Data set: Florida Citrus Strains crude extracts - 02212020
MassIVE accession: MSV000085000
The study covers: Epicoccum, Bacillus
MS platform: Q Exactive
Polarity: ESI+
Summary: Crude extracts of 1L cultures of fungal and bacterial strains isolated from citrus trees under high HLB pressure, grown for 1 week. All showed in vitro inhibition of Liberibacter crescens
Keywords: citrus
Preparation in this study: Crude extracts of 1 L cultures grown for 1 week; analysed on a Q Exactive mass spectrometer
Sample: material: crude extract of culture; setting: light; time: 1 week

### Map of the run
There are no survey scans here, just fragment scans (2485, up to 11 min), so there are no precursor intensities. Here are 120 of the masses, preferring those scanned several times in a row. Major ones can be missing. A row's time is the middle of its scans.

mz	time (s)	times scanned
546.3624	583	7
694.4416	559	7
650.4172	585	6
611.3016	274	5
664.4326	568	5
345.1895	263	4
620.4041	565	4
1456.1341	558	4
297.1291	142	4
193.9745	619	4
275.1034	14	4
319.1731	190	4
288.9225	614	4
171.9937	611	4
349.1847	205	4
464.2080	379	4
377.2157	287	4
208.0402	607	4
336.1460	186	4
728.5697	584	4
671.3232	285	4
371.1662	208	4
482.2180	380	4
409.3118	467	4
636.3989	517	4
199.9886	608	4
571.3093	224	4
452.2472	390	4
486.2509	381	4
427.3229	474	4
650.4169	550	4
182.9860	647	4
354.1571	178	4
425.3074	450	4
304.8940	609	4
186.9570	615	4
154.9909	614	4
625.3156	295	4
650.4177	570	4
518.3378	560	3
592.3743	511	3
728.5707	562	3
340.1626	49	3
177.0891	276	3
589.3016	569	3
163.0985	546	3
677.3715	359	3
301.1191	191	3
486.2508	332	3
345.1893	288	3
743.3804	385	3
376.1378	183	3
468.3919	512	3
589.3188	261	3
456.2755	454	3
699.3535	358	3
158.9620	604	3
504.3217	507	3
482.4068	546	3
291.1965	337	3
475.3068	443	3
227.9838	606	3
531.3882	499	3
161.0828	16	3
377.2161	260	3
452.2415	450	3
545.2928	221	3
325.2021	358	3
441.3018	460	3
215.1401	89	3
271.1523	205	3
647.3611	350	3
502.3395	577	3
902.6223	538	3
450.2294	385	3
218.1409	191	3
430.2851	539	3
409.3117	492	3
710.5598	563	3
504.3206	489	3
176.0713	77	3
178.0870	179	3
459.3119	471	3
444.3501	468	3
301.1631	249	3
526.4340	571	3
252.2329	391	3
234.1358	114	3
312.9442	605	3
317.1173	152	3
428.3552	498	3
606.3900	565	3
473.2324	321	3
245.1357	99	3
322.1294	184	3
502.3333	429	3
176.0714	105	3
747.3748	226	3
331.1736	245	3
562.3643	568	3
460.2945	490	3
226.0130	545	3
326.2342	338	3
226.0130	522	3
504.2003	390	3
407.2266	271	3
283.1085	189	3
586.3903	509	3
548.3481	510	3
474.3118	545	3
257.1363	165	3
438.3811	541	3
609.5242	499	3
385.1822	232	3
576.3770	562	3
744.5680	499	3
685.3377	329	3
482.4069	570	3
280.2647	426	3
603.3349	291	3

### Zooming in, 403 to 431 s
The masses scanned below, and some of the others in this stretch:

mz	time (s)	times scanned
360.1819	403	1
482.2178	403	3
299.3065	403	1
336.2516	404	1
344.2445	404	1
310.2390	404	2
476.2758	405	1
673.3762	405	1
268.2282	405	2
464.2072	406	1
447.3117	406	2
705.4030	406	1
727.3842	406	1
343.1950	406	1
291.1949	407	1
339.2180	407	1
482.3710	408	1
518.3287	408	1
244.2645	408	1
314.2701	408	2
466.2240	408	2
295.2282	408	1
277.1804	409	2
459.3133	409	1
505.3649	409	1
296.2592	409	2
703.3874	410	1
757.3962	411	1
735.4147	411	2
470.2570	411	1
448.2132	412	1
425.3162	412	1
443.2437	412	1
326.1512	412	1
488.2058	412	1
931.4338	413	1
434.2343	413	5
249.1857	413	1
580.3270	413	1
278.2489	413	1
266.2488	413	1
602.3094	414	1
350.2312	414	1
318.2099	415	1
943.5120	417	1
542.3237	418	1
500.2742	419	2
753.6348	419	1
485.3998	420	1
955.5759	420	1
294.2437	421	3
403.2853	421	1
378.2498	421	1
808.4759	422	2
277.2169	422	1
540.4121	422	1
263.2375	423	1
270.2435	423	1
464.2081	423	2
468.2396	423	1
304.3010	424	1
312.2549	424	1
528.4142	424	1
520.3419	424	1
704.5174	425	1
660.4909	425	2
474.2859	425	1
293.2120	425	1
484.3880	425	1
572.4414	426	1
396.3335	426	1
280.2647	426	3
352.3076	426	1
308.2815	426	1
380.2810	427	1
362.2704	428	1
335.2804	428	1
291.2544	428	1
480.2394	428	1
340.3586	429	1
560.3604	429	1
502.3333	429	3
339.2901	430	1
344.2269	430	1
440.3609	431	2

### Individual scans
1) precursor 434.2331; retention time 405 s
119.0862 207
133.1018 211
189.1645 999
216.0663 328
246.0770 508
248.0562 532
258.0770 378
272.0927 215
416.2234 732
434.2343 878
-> Likely formula C27H31NO4 ([M+H]+, ion C27H32NO4+). (p = 0.92).
Structure candidates for C27H31NO4 [M+H]+, most likely first: Ilicicolin H, CC=CC1C(C(=O)c2c(O)ncc(-c3ccc(O)cc3)c2O)C=C(C)C2CCC(C)CC21: 36% | CC1CCC2C(C=CC(C)C2(C)C=CC(=O)c2c(O)c(-c3ccc(O)cc3)c[nH]c2=O)C1: 8% | something else: 56%
Fragment ions: 434.2343 = C27H32NO4+ precursor | 416.2234 = C27H30NO3+ (H2O lost) | 272.0927 = C15H14NO4+ (C12H18 lost) | 258.0770 = C14H12NO4+ (C13H20 lost) | 246.0770 = C13H12NO4+ (C14H20 lost) | 216.0663 = C12H10NO3+ | 189.1645 = C14H21+ | 133.1018 = C10H13+ | 119.0862 = C9H11+

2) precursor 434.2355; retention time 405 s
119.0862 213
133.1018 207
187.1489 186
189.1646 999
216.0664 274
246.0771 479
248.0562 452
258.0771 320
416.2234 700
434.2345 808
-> Likely formula C27H31NO4 ([M+H]+, ion C27H32NO4+). (p = 0.92).
Structure candidates for C27H31NO4 [M+H]+, most likely first: Ilicicolin H, CC=CC1C(C(=O)c2c(O)ncc(-c3ccc(O)cc3)c2O)C=C(C)C2CCC(C)CC21: 36% | CC1CCC2C(C=CC(C)C2(C)C=CC(=O)c2c(O)c(-c3ccc(O)cc3)c[nH]c2=O)C1: 8% | something else: 56%
Fragment ions: 434.2345 = C27H32NO4+ precursor | 416.2234 = C27H30NO3+ (H2O lost) | 258.0771 = C14H12NO4+ (C13H20 lost) | 246.0771 = C13H12NO4+ (C14H20 lost) | 216.0664 = C12H10NO3+ | 189.1646 = C14H21+ | 187.1489 = C14H19+ | 133.1018 = C10H13+ | 119.0862 = C9H11+

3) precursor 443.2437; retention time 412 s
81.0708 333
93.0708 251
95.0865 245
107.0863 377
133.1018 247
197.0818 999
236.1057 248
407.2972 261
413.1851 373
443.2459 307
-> Small ions: 133.1018 C10H13+, 107.0863 C8H11+, 95.0865 C7H11+, 93.0708 C7H9+, 81.0708 C6H9+.

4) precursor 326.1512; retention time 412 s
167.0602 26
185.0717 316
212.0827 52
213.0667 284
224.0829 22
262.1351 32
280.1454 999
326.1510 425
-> Likely formula C18H19N3O3 ([M+H]+, ion C18H20N3O3+). (p = 1.00).
Structure candidates for C18H19N3O3 [M+H]+, most likely first: CCC(C)C(NC(=O)c1cc2c(cn1)[nH]c1ccccc12)C(=O)O: 5% | CC(C)CC(NC(=O)c1nccc2c1[nH]c1ccccc12)C(=O)O (in silico): 4% | CC(C)CC(NC(=O)c1cc2c(cn1)[nH]c1ccccc12)C(=O)O: 3% | something else: 88%
Fragment ions: 326.1510 = C18H20N3O3+ precursor | 280.1454 = C17H18N3O+ (CH2O2 lost) | 213.0667 = C12H9N2O2+ (C6H11NO lost) | 212.0827 = C12H10N3O+ (C6H10O2 lost) | 185.0717 = C11H9N2O+ (C7H11NO2 lost)

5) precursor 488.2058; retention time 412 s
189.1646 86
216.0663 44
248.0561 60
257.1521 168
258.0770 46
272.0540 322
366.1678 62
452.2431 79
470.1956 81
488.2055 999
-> Best ion formula, uncertain: C27H31NNaO6+. (p = 0.60).
Fragment ions: 488.2055 = C27H31NNaO6+ precursor | 470.1956 = C27H29NNaO5+ (H2O lost) | 272.0540 = C12H11NNaO5+ | 258.0770 = C14H12NO4+ | 257.1521 = C15H22NaO2+ | 248.0561 = C12H10NO5+ | 216.0663 = C12H10NO3+ | 189.1646 = C14H21+

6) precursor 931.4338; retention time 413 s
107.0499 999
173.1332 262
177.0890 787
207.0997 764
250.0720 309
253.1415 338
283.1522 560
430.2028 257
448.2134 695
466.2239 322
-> Small ions: 173.1332 C13H17+, 107.0499 C7H7O+.

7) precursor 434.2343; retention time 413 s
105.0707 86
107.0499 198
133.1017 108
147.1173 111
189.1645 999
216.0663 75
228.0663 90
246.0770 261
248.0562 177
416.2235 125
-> Composition C27H32NO4+; not identified further. (p = 0.98).
Fragment ions: 416.2235 = C27H30NO3+ (H2O lost) | 246.0770 = C13H12NO4+ (C14H20 lost) | 228.0663 = C13H10NO3+ | 216.0663 = C12H10NO3+ | 189.1645 = C14H21+ | 147.1173 = C11H15+ | 133.1017 = C10H13+ | 107.0499 = C7H7O+ | 105.0707 = C8H9+

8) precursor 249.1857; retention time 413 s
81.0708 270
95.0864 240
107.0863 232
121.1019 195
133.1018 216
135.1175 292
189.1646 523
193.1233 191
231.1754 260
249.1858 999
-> Composition C16H25O2+; not identified further. (p = 1.00).
Fragment ions: 249.1858 = C16H25O2+ precursor | 231.1754 = C16H23O+ (H2O lost) | 193.1233 = C12H17O2+ (C4H8 lost) | 189.1646 = C14H21+ (C2H4O2 lost) | 135.1175 = C10H15+ (C6H10O2 lost) | 133.1018 = C10H13+ (C6H12O2 lost) | 121.1019 = C9H13+ (C7H12O2 lost) | 107.0863 = C8H11+ (C8H14O2 lost) | 95.0864 = C7H11+ (C9H14O2 lost) | 81.0708 = C6H9+ (C10H16O2 lost)

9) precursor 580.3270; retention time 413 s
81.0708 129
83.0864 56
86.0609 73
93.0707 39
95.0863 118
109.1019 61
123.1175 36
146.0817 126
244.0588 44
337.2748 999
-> Likely formula C27H50NO10P ([M+H]+, ion C27H51NO10P+). (p = 0.77).
Fragment ions: 337.2748 = C21H37O3+ | 244.0588 = C6H15NO7P+ | 146.0817 = C6H12NO3+ | 109.1019 = C8H13+ | 95.0863 = C7H11+ | 86.0609 = C4H8NO+ | 83.0864 = C6H11+ | 81.0708 = C6H9+

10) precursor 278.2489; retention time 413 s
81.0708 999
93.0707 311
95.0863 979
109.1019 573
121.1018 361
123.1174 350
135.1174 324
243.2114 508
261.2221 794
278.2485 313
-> Composition C18H32NO+; not identified further. (p = 0.96).
Fragment ions: 278.2485 = C18H32NO+ precursor | 261.2221 = C18H29O+ (NH3 lost) | 243.2114 = C18H27+ (H2O + NH3 lost) | 135.1174 = C10H15+ (C8H17NO lost) | 123.1174 = C9H15+ (C9H17NO lost) | 121.1018 = C9H13+ (C9H19NO lost) | 109.1019 = C8H13+ (C10H19NO lost) | 95.0863 = C7H11+ (C11H21NO lost) | 93.0707 = C7H9+ (C11H23NO lost) | 81.0708 = C6H9+ (C12H23NO lost)

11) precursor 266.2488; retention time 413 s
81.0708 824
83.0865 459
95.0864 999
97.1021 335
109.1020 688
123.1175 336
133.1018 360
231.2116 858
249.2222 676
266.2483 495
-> Composition C17H32NO+; not identified further. (p = 0.99).
Fragment ions: 266.2483 = C17H32NO+ precursor | 249.2222 = C17H29O+ (NH3 lost) | 231.2116 = C17H27+ (H2O + NH3 lost) | 133.1018 = C10H13+ | 123.1175 = C9H15+ (C8H17NO lost) | 109.1020 = C8H13+ (C9H19NO lost) | 97.1021 = C7H13+ (C10H19NO lost) | 95.0864 = C7H11+ (C10H21NO lost) | 83.0865 = C6H11+ (C11H21NO lost) | 81.0708 = C6H9+ (C11H23NO lost)

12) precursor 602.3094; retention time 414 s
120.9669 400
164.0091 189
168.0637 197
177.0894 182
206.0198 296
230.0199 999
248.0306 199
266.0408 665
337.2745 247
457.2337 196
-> Elutes with scan 9, and the two masses fit one molecule, C27H50NO10P, as [M+H]+ there and [M+Na]+ here. The ion is then C27H50NNaO10P+.
Fragment ions: 457.2337 = C21H39NaO7P+ (C6H11NO3 lost) | 266.0408 = C6H14NNaO7P+ | 248.0306 = C6H12NNaO6P+ | 230.0199 = C6H10NNaO5P+ | 206.0198 = C4H10NNaO5P+ | 177.0894 = C9H14NaO2+ | 168.0637 = C6H11NNaO3+ | 164.0091 = C2H8NNaO4P+

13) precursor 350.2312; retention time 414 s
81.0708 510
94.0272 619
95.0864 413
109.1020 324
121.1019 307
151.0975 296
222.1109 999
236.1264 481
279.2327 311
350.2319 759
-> Best ion formula, uncertain: C18H33NNaO4+. (p = 0.69).
Fragment ions: 350.2319 = C18H33NNaO4+ precursor | 279.2327 = C18H31O2+ (H2NNaO2 lost) | 236.1264 = C11H19NNaO3+ (C7H14O lost) | 222.1109 = C10H17NNaO3+ (C8H16O lost) | 151.0975 = C6H15O4+ (C12H18NNa lost) | 121.1019 = C9H13+ | 109.1020 = C8H13+ | 95.0864 = C7H11+ | 94.0272 = C3H5NNaO+ | 81.0708 = C6H9+

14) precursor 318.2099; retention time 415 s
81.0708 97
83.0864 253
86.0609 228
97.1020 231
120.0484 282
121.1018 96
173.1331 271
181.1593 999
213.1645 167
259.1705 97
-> Level 4: C16H31NO3S | [M+H]+.
Fragment ions: 213.1645 = C16H21+ | 181.1593 = C12H21O+ (C4H11NO2S lost) | 173.1331 = C13H17+ | 121.1018 = C9H13+ | 120.0484 = C4H10NOS+ (C12H22O2 lost) | 97.1020 = C7H13+ | 86.0609 = C4H8NO+ | 83.0864 = C6H11+ | 81.0708 = C6H9+

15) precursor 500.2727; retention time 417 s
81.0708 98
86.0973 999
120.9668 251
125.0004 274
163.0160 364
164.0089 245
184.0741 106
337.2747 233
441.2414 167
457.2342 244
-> Small ions: 86.0973 C5H12N+, 81.0708 C6H9+.

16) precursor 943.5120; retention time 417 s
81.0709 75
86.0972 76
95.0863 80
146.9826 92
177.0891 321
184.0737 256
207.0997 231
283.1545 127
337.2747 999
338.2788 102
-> Small ions: 95.0863 C7H11+, 86.0972 C5H12N+, 81.0709 C6H9+.

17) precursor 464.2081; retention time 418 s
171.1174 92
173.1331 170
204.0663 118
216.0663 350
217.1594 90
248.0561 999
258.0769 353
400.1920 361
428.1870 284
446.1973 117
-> Likely formula C27H29NO6 ([M+H]+, ion C27H30NO6+). (p = 0.92).
Structure candidates for C27H29NO6 [M+H]+, most likely first: CC=CC1C(C(=O)c2c(O)c(-c3ccc(O)cc3)c[nH]c2=O)C=C(C)C2CCC(C(=O)O)CC21: 13% | something else: 87%
Fragment ions: 446.1973 = C27H28NO5+ (H2O lost) | 428.1870 = C27H26NO4+ (2 H2O lost) | 400.1920 = C26H26NO3+ (CH2O2 + H2O lost) | 258.0769 = C14H12NO4+ | 248.0561 = C12H10NO5+ | 217.1594 = C15H21O+ | 216.0663 = C12H10NO3+ | 204.0663 = C11H10NO3+ | 173.1331 = C13H17+ | 171.1174 = C13H15+

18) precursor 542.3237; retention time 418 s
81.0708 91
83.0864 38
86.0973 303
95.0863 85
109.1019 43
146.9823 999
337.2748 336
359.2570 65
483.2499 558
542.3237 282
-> Composition C26H50NNaO7P+; not identified further. (p = 0.98).
Fragment ions: 542.3237 = C26H50NNaO7P+ precursor | 483.2499 = C23H41NaO7P+ (C3H9N lost) | 359.2570 = C21H36NaO3+ (C5H14NO4P lost) | 337.2748 = C21H37O3+ | 146.9823 = C2H5NaO4P+ | 109.1019 = C8H13+ | 95.0863 = C7H11+ | 86.0973 = C5H12N+ | 81.0708 = C6H9+

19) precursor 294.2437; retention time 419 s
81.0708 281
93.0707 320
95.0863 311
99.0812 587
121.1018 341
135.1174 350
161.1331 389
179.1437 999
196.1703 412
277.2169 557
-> Composition C18H32NO2+; not identified further. (p = 0.99).
Fragment ions: 277.2169 = C18H29O2+ (NH3 lost) | 196.1703 = C12H22NO+ (C6H10O lost) | 179.1437 = C12H19O+ (C6H13NO lost) | 161.1331 = C12H17+ (C6H15NO2 lost) | 135.1174 = C10H15+ (C8H17NO2 lost) | 121.1018 = C9H13+ (C9H19NO2 lost) | 99.0812 = C6H11O+ (C12H21NO lost) | 95.0863 = C7H11+ (C11H21NO2 lost) | 93.0707 = C7H9+ | 81.0708 = C6H9+

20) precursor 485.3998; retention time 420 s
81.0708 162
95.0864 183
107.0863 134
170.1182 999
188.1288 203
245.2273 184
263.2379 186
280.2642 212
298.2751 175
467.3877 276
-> Small ions: 107.0863 C8H11+, 95.0864 C7H11+, 81.0708 C6H9+.

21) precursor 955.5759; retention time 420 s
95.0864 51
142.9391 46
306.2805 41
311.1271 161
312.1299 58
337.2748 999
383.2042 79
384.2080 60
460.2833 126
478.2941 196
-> Best ion formula, uncertain: C46H89N2O14P2+. (p = 0.82). Likely class: Glycerophospholipids.
Fragment ions: 460.2833 = C23H43NO6P+ | 384.2080 = C16H36NO5P2+ | 337.2748 = C21H37O3+ | 311.1271 = C12H24O7P+ | 306.2805 = C20H36NO+ | 95.0864 = C7H11+

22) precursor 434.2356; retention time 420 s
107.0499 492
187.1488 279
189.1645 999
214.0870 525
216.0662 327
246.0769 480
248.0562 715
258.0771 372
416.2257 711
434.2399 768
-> Neutral losses: H2O to 416.2257. Small ions: 107.0499 C7H7O+. Tentative formulas, best first: C24H33FNO5+ 0.12.

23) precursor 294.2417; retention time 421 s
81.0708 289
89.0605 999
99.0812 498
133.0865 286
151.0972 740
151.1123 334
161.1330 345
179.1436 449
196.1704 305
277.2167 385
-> Best ion formula, uncertain: C18H32NO2+. (p = 0.80).
Fragment ions: 277.2167 = C18H29O2+ (NH3 lost) | 196.1704 = C12H22NO+ (C6H10O lost) | 179.1436 = C12H19O+ (C6H13NO lost) | 161.1330 = C12H17+ (C6H15NO2 lost) | 151.1123 = C10H15O+ (C8H17NO lost) | 99.0812 = C6H11O+ (C12H21NO lost) | 81.0708 = C6H9+

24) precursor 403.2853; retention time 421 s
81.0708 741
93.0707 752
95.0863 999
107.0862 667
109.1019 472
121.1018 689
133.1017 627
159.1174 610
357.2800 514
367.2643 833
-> Composition C25H39O4+; not identified further. (p = 1.00).
Fragment ions: 367.2643 = C25H35O2+ (2 H2O lost) | 357.2800 = C24H37O2+ (CH2O2 lost) | 159.1174 = C12H15+ | 133.1017 = C10H13+ | 121.1018 = C9H13+ | 109.1019 = C8H13+ | 107.0862 = C8H11+ | 95.0863 = C7H11+ | 93.0707 = C7H9+ | 81.0708 = C6H9+

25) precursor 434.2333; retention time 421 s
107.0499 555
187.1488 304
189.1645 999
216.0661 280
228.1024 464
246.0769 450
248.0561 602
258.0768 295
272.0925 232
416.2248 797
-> Likely formula C27H31NO4 ([M+H]+, ion C27H32NO4+). (p = 0.89).
Structure candidates for C27H31NO4 [M+H]+, most likely first: Ilicicolin H, CC=CC1C(C(=O)c2c(O)ncc(-c3ccc(O)cc3)c2O)C=C(C)C2CCC(C)CC21: 36% | CC1CCC2C(C=CC(C)C2(C)C=CC(=O)c2c(O)c(-c3ccc(O)cc3)c[nH]c2=O)C1: 8% | something else: 56%
Fragment ions: 416.2248 = C27H30NO3+ (H2O lost) | 272.0925 = C15H14NO4+ (C12H18 lost) | 258.0768 = C14H12NO4+ (C13H20 lost) | 246.0769 = C13H12NO4+ (C14H20 lost) | 228.1024 = C14H14NO2+ | 216.0661 = C12H10NO3+ | 189.1645 = C14H21+ | 187.1488 = C14H19+ | 107.0499 = C7H7O+

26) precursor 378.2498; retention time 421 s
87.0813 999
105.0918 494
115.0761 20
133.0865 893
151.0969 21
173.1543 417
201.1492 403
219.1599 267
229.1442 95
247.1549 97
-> [M+NH4]+ of C18H32O7; a weak lead is Stagonosporaic acid B, CCC(C)C(O)C(=O)OC(C(=O)OC(C(=O)O)C(C)CC)C(C)CC or something close to it. (p = 0.51).
Structure candidates for C18H32O7 [M+NH4]+, most likely first: Stagonosporaic acid B, CCC(C)C(O)C(=O)OC(C(=O)OC(C(=O)O)C(C)CC)C(C)CC: 36% | CCC(C)C(OC(=O)C(OC(C(=O)O)C(C)CC)C(C)CC)C(=O)O: 6% | something else: 58%
Fragment ions: 247.1549 = C12H23O5+ (C6H13NO2 lost) | 229.1442 = C12H21O4+ (C6H15NO3 lost) | 219.1599 = C11H23O4+ (C7H13NO3 lost) | 201.1492 = C11H21O3+ (C7H15NO4 lost) | 173.1543 = C10H21O2+ | 133.0865 = C6H13O3+ | 105.0918 = C5H13O2+ | 87.0813 = C5H11O+

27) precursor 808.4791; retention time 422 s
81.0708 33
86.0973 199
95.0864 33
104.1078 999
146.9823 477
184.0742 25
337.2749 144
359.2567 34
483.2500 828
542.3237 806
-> Small ions: 104.1078 C5H14NO+, 86.0973 C5H12N+.

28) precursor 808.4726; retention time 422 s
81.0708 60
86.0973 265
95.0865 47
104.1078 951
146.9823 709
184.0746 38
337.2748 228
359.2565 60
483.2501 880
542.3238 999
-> Small ions: 104.1078 C5H14NO+, 86.0973 C5H12N+, 81.0708 C6H9+.

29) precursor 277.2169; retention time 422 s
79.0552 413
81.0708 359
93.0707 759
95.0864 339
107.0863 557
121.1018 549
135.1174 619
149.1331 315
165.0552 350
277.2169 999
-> Composition C18H29O2+; not identified further. (p = 1.00).
Fragment ions: 277.2169 = C18H29O2+ precursor | 149.1331 = C11H17+ (C7H12O2 lost) | 135.1174 = C10H15+ (C8H14O2 lost) | 121.1018 = C9H13+ (C9H16O2 lost) | 107.0863 = C8H11+ (C10H18O2 lost) | 95.0864 = C7H11+ (C11H18O2 lost) | 93.0707 = C7H9+ (C11H20O2 lost) | 81.0708 = C6H9+ (C12H20O2 lost) | 79.0552 = C6H7+ (C12H22O2 lost)

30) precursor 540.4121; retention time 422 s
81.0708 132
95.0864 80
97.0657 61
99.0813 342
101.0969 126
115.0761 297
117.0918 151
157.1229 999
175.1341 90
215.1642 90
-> Likely formula C27H54O9 ([M+NH4]+, ion C27H58NO9+). (p = 0.95).
Structure candidates for C27H54O9 [M+NH4]+, most likely first: C=CCOCC(C)OCC(C)OCC(C)OCC(C)OCC(C)OCC(C)OCC(C)OCC(C)O (in silico): 20% | something else: 80%
Fragment ions: 175.1341 = C9H19O3+ | 157.1229 = C9H17O2+ | 117.0918 = C6H13O2+ | 115.0761 = C6H11O2+ | 101.0969 = C6H13O+ | 99.0813 = C6H11O+ | 97.0657 = C6H9O+ | 95.0864 = C7H11+ | 81.0708 = C6H9+

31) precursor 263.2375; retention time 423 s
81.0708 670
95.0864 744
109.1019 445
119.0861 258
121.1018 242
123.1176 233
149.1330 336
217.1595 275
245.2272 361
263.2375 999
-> Composition C18H31O+; not identified further. (p = 1.00).
Fragment ions: 263.2375 = C18H31O+ precursor | 245.2272 = C18H29+ (H2O lost) | 149.1330 = C11H17+ (C7H14O lost) | 123.1176 = C9H15+ (C9H16O lost) | 121.1018 = C9H13+ (C9H18O lost) | 119.0861 = C9H11+ (C9H20O lost) | 109.1019 = C8H13+ (C10H18O lost) | 95.0864 = C7H11+ (C11H20O lost) | 81.0708 = C6H9+ (C12H22O lost)

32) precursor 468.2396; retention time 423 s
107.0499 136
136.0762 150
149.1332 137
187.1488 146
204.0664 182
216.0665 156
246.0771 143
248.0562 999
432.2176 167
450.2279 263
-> Likely formula C27H33NO6 ([M+H]+, ion C27H34NO6+). (p = 0.94).
Fragment ions: 432.2176 = C27H30NO4+ (2 H2O lost) | 248.0562 = C12H10NO5+ | 246.0771 = C13H12NO4+ | 216.0665 = C12H10NO3+ | 204.0664 = C11H10NO3+ | 187.1488 = C14H19+ | 149.1332 = C11H17+ | 136.0762 = C8H10NO+ | 107.0499 = C7H7O+

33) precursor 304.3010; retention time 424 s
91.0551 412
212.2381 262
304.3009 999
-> Benzododecinium, CCCCCCCCCCCC[N+](C)(C)Cc1ccccc1 or a close isomer (C21H38N, [M]+). (p = 0.97). Likely class: Benzene and substituted derivatives.
Fragment ions: 304.3009 = C21H38N+ precursor | 212.2381 = C14H30N+ (C7H8 lost) | 91.0551 = C7H7+

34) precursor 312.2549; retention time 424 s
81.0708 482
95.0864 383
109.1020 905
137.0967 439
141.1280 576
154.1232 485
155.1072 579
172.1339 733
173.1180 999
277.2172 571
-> Composition C18H34NO3+; not identified further. (p = 0.99).
Fragment ions: 277.2172 = C18H29O2+ (H2O + NH3 lost) | 173.1180 = C9H17O3+ (C9H17N lost) | 172.1339 = C9H18NO2+ (C9H16O lost) | 155.1072 = C9H15O2+ (C9H19NO lost) | 154.1232 = C9H16NO+ (C9H18O2 lost) | 141.1280 = C9H17O+ (C9H17NO2 lost) | 137.0967 = C9H13O+ (C9H21NO2 lost) | 109.1020 = C8H13+ | 95.0864 = C7H11+ | 81.0708 = C6H9+

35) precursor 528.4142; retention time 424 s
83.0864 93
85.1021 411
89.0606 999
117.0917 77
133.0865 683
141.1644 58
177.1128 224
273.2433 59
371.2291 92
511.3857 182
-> Likely formula C26H54O9 ([M+NH4]+, ion C26H58NO9+). (p = 0.99). Likely class: Organooxygen compounds.
Structure candidates for C26H54O9 [M+NH4]+, most likely first: CCCCCCCCCCOCCOCCOCCOCCOCCOCCOCCOCCO: 46% | CC(C)CCCCCCCOCCOCCOCCOCCOCCOCCOCCOCCO: 5% | something else: 49%
Fragment ions: 511.3857 = C26H55O9+ (NH3 lost) | 371.2291 = C16H35O9+ (C10H23N lost) | 273.2433 = C16H33O3+ | 177.1128 = C8H17O4+ | 141.1644 = C10H21+ | 133.0865 = C6H13O3+ | 117.0917 = C6H13O2+ | 89.0606 = C4H9O2+ | 85.1021 = C6H13+ | 83.0864 = C6H11+

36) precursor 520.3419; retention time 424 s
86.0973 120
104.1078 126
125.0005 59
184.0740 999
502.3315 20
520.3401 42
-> Level 3: LPC 18:2 | C26H50NO7P | [M+H]+.
Fragment ions: 520.3401 = C26H51NO7P+ precursor | 184.0740 = C5H15NO4P+ | 125.0005 = C2H6O4P+ | 104.1078 = C5H14NO+ | 86.0973 = C5H12N+

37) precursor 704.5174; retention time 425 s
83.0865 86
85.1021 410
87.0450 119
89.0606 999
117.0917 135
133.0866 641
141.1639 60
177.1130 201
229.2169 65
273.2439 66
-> [M+NH4]+ of C34H70O13; a weak lead is CCCCCCCCCCOCCOCCOCCOCCOCCOCCOCCOCCOCCOCCOCCOCCO or something close to it. (p = 0.54). Likely class: Organooxygen compounds.
Fragment ions: 273.2439 = C16H33O3+ | 229.2169 = C14H29O2+ | 177.1130 = C8H17O4+ | 141.1639 = C10H21+ | 133.0866 = C6H13O3+ | 117.0917 = C6H13O2+ | 89.0606 = C4H9O2+ | 87.0450 = C4H7O2+ | 85.1021 = C6H13+ | 83.0865 = C6H11+

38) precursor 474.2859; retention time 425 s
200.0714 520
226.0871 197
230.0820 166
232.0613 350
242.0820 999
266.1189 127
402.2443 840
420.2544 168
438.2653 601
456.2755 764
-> Composition C27H40NO6+; not identified further. (p = 1.00).
Fragment ions: 456.2755 = C27H38NO5+ (H2O lost) | 438.2653 = C27H36NO4+ (2 H2O lost) | 420.2544 = C27H34NO3+ (3 H2O lost) | 402.2443 = C27H32NO2+ | 242.0820 = C14H12NO3+ | 232.0613 = C12H10NO4+ | 230.0820 = C13H12NO3+ | 226.0871 = C14H12NO2+ | 200.0714 = C12H10NO2+

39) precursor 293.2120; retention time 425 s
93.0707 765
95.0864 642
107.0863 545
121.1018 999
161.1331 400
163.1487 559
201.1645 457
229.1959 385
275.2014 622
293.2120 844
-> Composition C18H29O3+; not identified further. (p = 1.00).
Fragment ions: 293.2120 = C18H29O3+ precursor | 275.2014 = C18H27O2+ (H2O lost) | 229.1959 = C17H25+ (CH2O2 + H2O lost) | 201.1645 = C15H21+ (C3H8O3 lost) | 163.1487 = C12H19+ (C6H10O3 lost) | 161.1331 = C12H17+ (C6H12O3 lost) | 121.1018 = C9H13+ (C9H16O3 lost) | 107.0863 = C8H11+ (C10H18O3 lost) | 95.0864 = C7H11+ (C11H18O3 lost) | 93.0707 = C7H9+

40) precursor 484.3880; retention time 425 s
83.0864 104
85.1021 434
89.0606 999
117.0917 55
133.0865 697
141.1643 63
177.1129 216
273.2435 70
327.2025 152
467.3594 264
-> Likely formula C24H50O8 ([M+NH4]+, ion C24H54NO8+). (p = 0.99). Likely class: Organooxygen compounds.
Structure candidates for C24H50O8 [M+NH4]+, most likely first: CCCCCCCCCCOCCOCCOCCOCCOCCOCCOCCO: 50% | something else: 50%
Fragment ions: 467.3594 = C24H51O8+ (NH3 lost) | 327.2025 = C14H31O8+ (C10H23N lost) | 177.1129 = C8H17O4+ | 141.1643 = C10H21+ | 133.0865 = C6H13O3+ | 117.0917 = C6H13O2+ | 89.0606 = C4H9O2+ | 85.1021 = C6H13+ | 83.0864 = C6H11+

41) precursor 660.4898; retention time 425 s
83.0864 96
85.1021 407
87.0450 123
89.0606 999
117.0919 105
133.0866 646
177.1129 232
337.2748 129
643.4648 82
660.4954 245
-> [M+NH4]+ of C32H66O12; a weak lead is CCCCCCCCCCOCCOCCOCCOCCOCCOCCOCCOCCOCCOCCOCCO or something close to it. (p = 0.57). Likely class: Organooxygen compounds.
Fragment ions: 660.4954 = C32H70NO12+ precursor | 643.4648 = C32H67O12+ (NH3 lost) | 337.2748 = C21H37O3+ | 177.1129 = C8H17O4+ | 133.0866 = C6H13O3+ | 117.0919 = C6H13O2+ | 89.0606 = C4H9O2+ | 87.0450 = C4H7O2+ | 85.1021 = C6H13+ | 83.0864 = C6H11+

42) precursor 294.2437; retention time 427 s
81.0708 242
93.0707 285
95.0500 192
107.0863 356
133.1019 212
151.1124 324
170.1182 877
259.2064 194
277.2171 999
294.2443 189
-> Composition C18H32NO2+; not identified further. (p = 0.93).
Fragment ions: 294.2443 = C18H32NO2+ precursor | 277.2171 = C18H29O2+ (NH3 lost) | 259.2064 = C18H27O+ (H2O + NH3 lost) | 170.1182 = C9H16NO2+ (C9H16 lost) | 151.1124 = C10H15O+ (C8H17NO lost) | 133.1019 = C10H13+ (C8H19NO2 lost) | 107.0863 = C8H11+ (C10H21NO2 lost) | 95.0500 = C6H7O+ (C12H25NO lost) | 93.0707 = C7H9+ | 81.0708 = C6H9+

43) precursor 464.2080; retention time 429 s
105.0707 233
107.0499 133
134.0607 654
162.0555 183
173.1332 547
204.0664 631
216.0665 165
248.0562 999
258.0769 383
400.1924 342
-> Likely formula C27H29NO6 ([M+H]+, ion C27H30NO6+). (p = 0.96).
Structure candidates for C27H29NO6 [M+H]+, most likely first: CC=CC1C(C(=O)c2c(O)c(-c3ccc(O)cc3)c[nH]c2=O)C=C(C)C2CCC(C(=O)O)CC21: 10% | something else: 90%
Fragment ions: 400.1924 = C26H26NO3+ (CH2O2 + H2O lost) | 258.0769 = C14H12NO4+ | 248.0562 = C12H10NO5+ | 216.0665 = C12H10NO3+ | 204.0664 = C11H10NO3+ | 173.1332 = C13H17+ | 162.0555 = C9H8NO2+ | 134.0607 = C8H8NO+ | 107.0499 = C7H7O+ | 105.0707 = C8H9+

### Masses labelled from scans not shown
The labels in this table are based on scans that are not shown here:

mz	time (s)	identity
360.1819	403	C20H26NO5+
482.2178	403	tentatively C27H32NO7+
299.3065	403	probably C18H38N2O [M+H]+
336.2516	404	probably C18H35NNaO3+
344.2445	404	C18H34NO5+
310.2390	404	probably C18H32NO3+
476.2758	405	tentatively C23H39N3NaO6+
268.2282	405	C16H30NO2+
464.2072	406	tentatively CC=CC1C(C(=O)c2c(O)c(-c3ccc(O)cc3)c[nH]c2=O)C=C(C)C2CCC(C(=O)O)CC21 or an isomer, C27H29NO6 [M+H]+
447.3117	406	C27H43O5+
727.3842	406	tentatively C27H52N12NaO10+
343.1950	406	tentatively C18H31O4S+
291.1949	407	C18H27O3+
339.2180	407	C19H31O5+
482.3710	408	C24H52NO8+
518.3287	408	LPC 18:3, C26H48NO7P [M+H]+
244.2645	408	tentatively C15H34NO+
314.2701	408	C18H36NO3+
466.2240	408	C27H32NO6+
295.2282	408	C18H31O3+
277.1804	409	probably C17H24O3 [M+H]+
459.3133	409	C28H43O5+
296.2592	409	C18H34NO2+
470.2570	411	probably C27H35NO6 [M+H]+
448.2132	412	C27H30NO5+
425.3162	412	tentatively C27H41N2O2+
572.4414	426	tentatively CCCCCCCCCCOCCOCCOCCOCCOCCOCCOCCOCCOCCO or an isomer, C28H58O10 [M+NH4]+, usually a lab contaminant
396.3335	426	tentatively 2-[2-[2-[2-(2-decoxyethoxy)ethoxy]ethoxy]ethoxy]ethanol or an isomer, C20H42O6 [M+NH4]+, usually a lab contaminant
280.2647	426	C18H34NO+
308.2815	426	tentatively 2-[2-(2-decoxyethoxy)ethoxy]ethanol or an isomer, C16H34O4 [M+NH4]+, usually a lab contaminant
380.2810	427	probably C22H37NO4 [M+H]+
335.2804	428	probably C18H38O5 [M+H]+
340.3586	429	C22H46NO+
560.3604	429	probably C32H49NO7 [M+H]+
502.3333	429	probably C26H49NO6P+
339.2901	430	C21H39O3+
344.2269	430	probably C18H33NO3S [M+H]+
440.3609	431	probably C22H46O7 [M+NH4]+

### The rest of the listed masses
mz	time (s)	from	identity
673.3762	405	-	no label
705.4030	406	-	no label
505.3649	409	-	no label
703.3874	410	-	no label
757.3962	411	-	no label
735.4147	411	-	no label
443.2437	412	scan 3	no label
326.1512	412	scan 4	probably C18H19N3O3 [M+H]+
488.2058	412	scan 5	tentatively C27H31NNaO6+
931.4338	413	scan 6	no label
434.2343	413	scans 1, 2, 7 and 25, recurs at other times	probably C27H31NO4 [M+H]+ (perhaps background, or a peak's tail)
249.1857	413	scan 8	C16H25O2+
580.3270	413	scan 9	probably C27H50NO10P [M+H]+
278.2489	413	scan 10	C18H32NO+
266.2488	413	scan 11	C17H32NO+
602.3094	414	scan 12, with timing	probably [M+Na]+ of the molecule that gives 580.3270 (C27H50NO10P)
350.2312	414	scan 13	tentatively C18H33NNaO4+
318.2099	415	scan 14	probably C16H31NO3S [M+H]+
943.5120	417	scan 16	no label
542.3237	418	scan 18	C26H50NNaO7P+
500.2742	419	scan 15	no label
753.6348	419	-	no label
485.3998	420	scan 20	no label
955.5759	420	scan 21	tentatively C46H89N2O14P2+
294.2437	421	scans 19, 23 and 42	C18H32NO2+
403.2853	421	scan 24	C25H39O4+
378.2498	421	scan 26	tentatively Stagonosporaic acid B or an isomer, C18H32O7 [M+NH4]+
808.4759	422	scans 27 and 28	no label
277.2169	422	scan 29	C18H29O2+
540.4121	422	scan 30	probably C27H54O9 [M+NH4]+
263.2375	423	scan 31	C18H31O+
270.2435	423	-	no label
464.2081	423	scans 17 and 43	probably C27H29NO6 [M+H]+
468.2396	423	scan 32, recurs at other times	probably C27H33NO6 [M+H]+ (perhaps background, or a peak's tail)
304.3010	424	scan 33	Benzododecinium or an isomer, C21H38N [M]+, usually a lab contaminant
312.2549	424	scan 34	C18H34NO3+
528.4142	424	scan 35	probably C26H54O9 [M+NH4]+
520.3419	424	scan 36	LPC 18:2, C26H50NO7P [M+H]+
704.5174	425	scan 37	tentatively CCCCCCCCCCOCCOCCOCCOCCOCCOCCOCCOCCOCCOCCOCCOCCO or an isomer, C34H70O13 [M+NH4]+, usually a lab contaminant
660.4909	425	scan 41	tentatively CCCCCCCCCCOCCOCCOCCOCCOCCOCCOCCOCCOCCOCCOCCO or an isomer, C32H66O12 [M+NH4]+, usually a lab contaminant
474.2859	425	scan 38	C27H40NO6+
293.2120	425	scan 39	C18H29O3+
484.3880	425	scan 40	probably C24H50O8 [M+NH4]+
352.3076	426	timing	probably [M+NH4]+ of the molecule that gives 335.2804 (C18H38O5)
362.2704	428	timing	probably [M+H-H2O]+ of the molecule that gives 380.2810 (C22H37NO4)
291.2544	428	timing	probably [M+H]+ of the molecule that gives 308.2815 (tentatively 2-[2-(2-decoxyethoxy)ethoxy]ethanol or an isomer), usually a lab contaminant
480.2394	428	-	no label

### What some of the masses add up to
- At 413 s, 2 masses probably come from one molecule, C27H50NO10P: 580.3270 [M+H]+ and 602.3094 [M+Na]+.
- At 426 s, 2 masses probably come from one molecule, tentatively 2-[2-(2-decoxyethoxy)ethoxy]ethanol or an isomer (C16H34O4), usually a lab contaminant: 308.2815 [M+NH4]+ and 291.2544 [M+H]+.
- At 427 s, 2 masses probably come from one molecule, C22H37NO4: 380.2810 [M+H]+ and 362.2704 [M+H-H2O]+.
- At 428 s, 2 masses probably come from one molecule, C18H38O5: 335.2804 [M+H]+ and 352.3076 [M+NH4]+.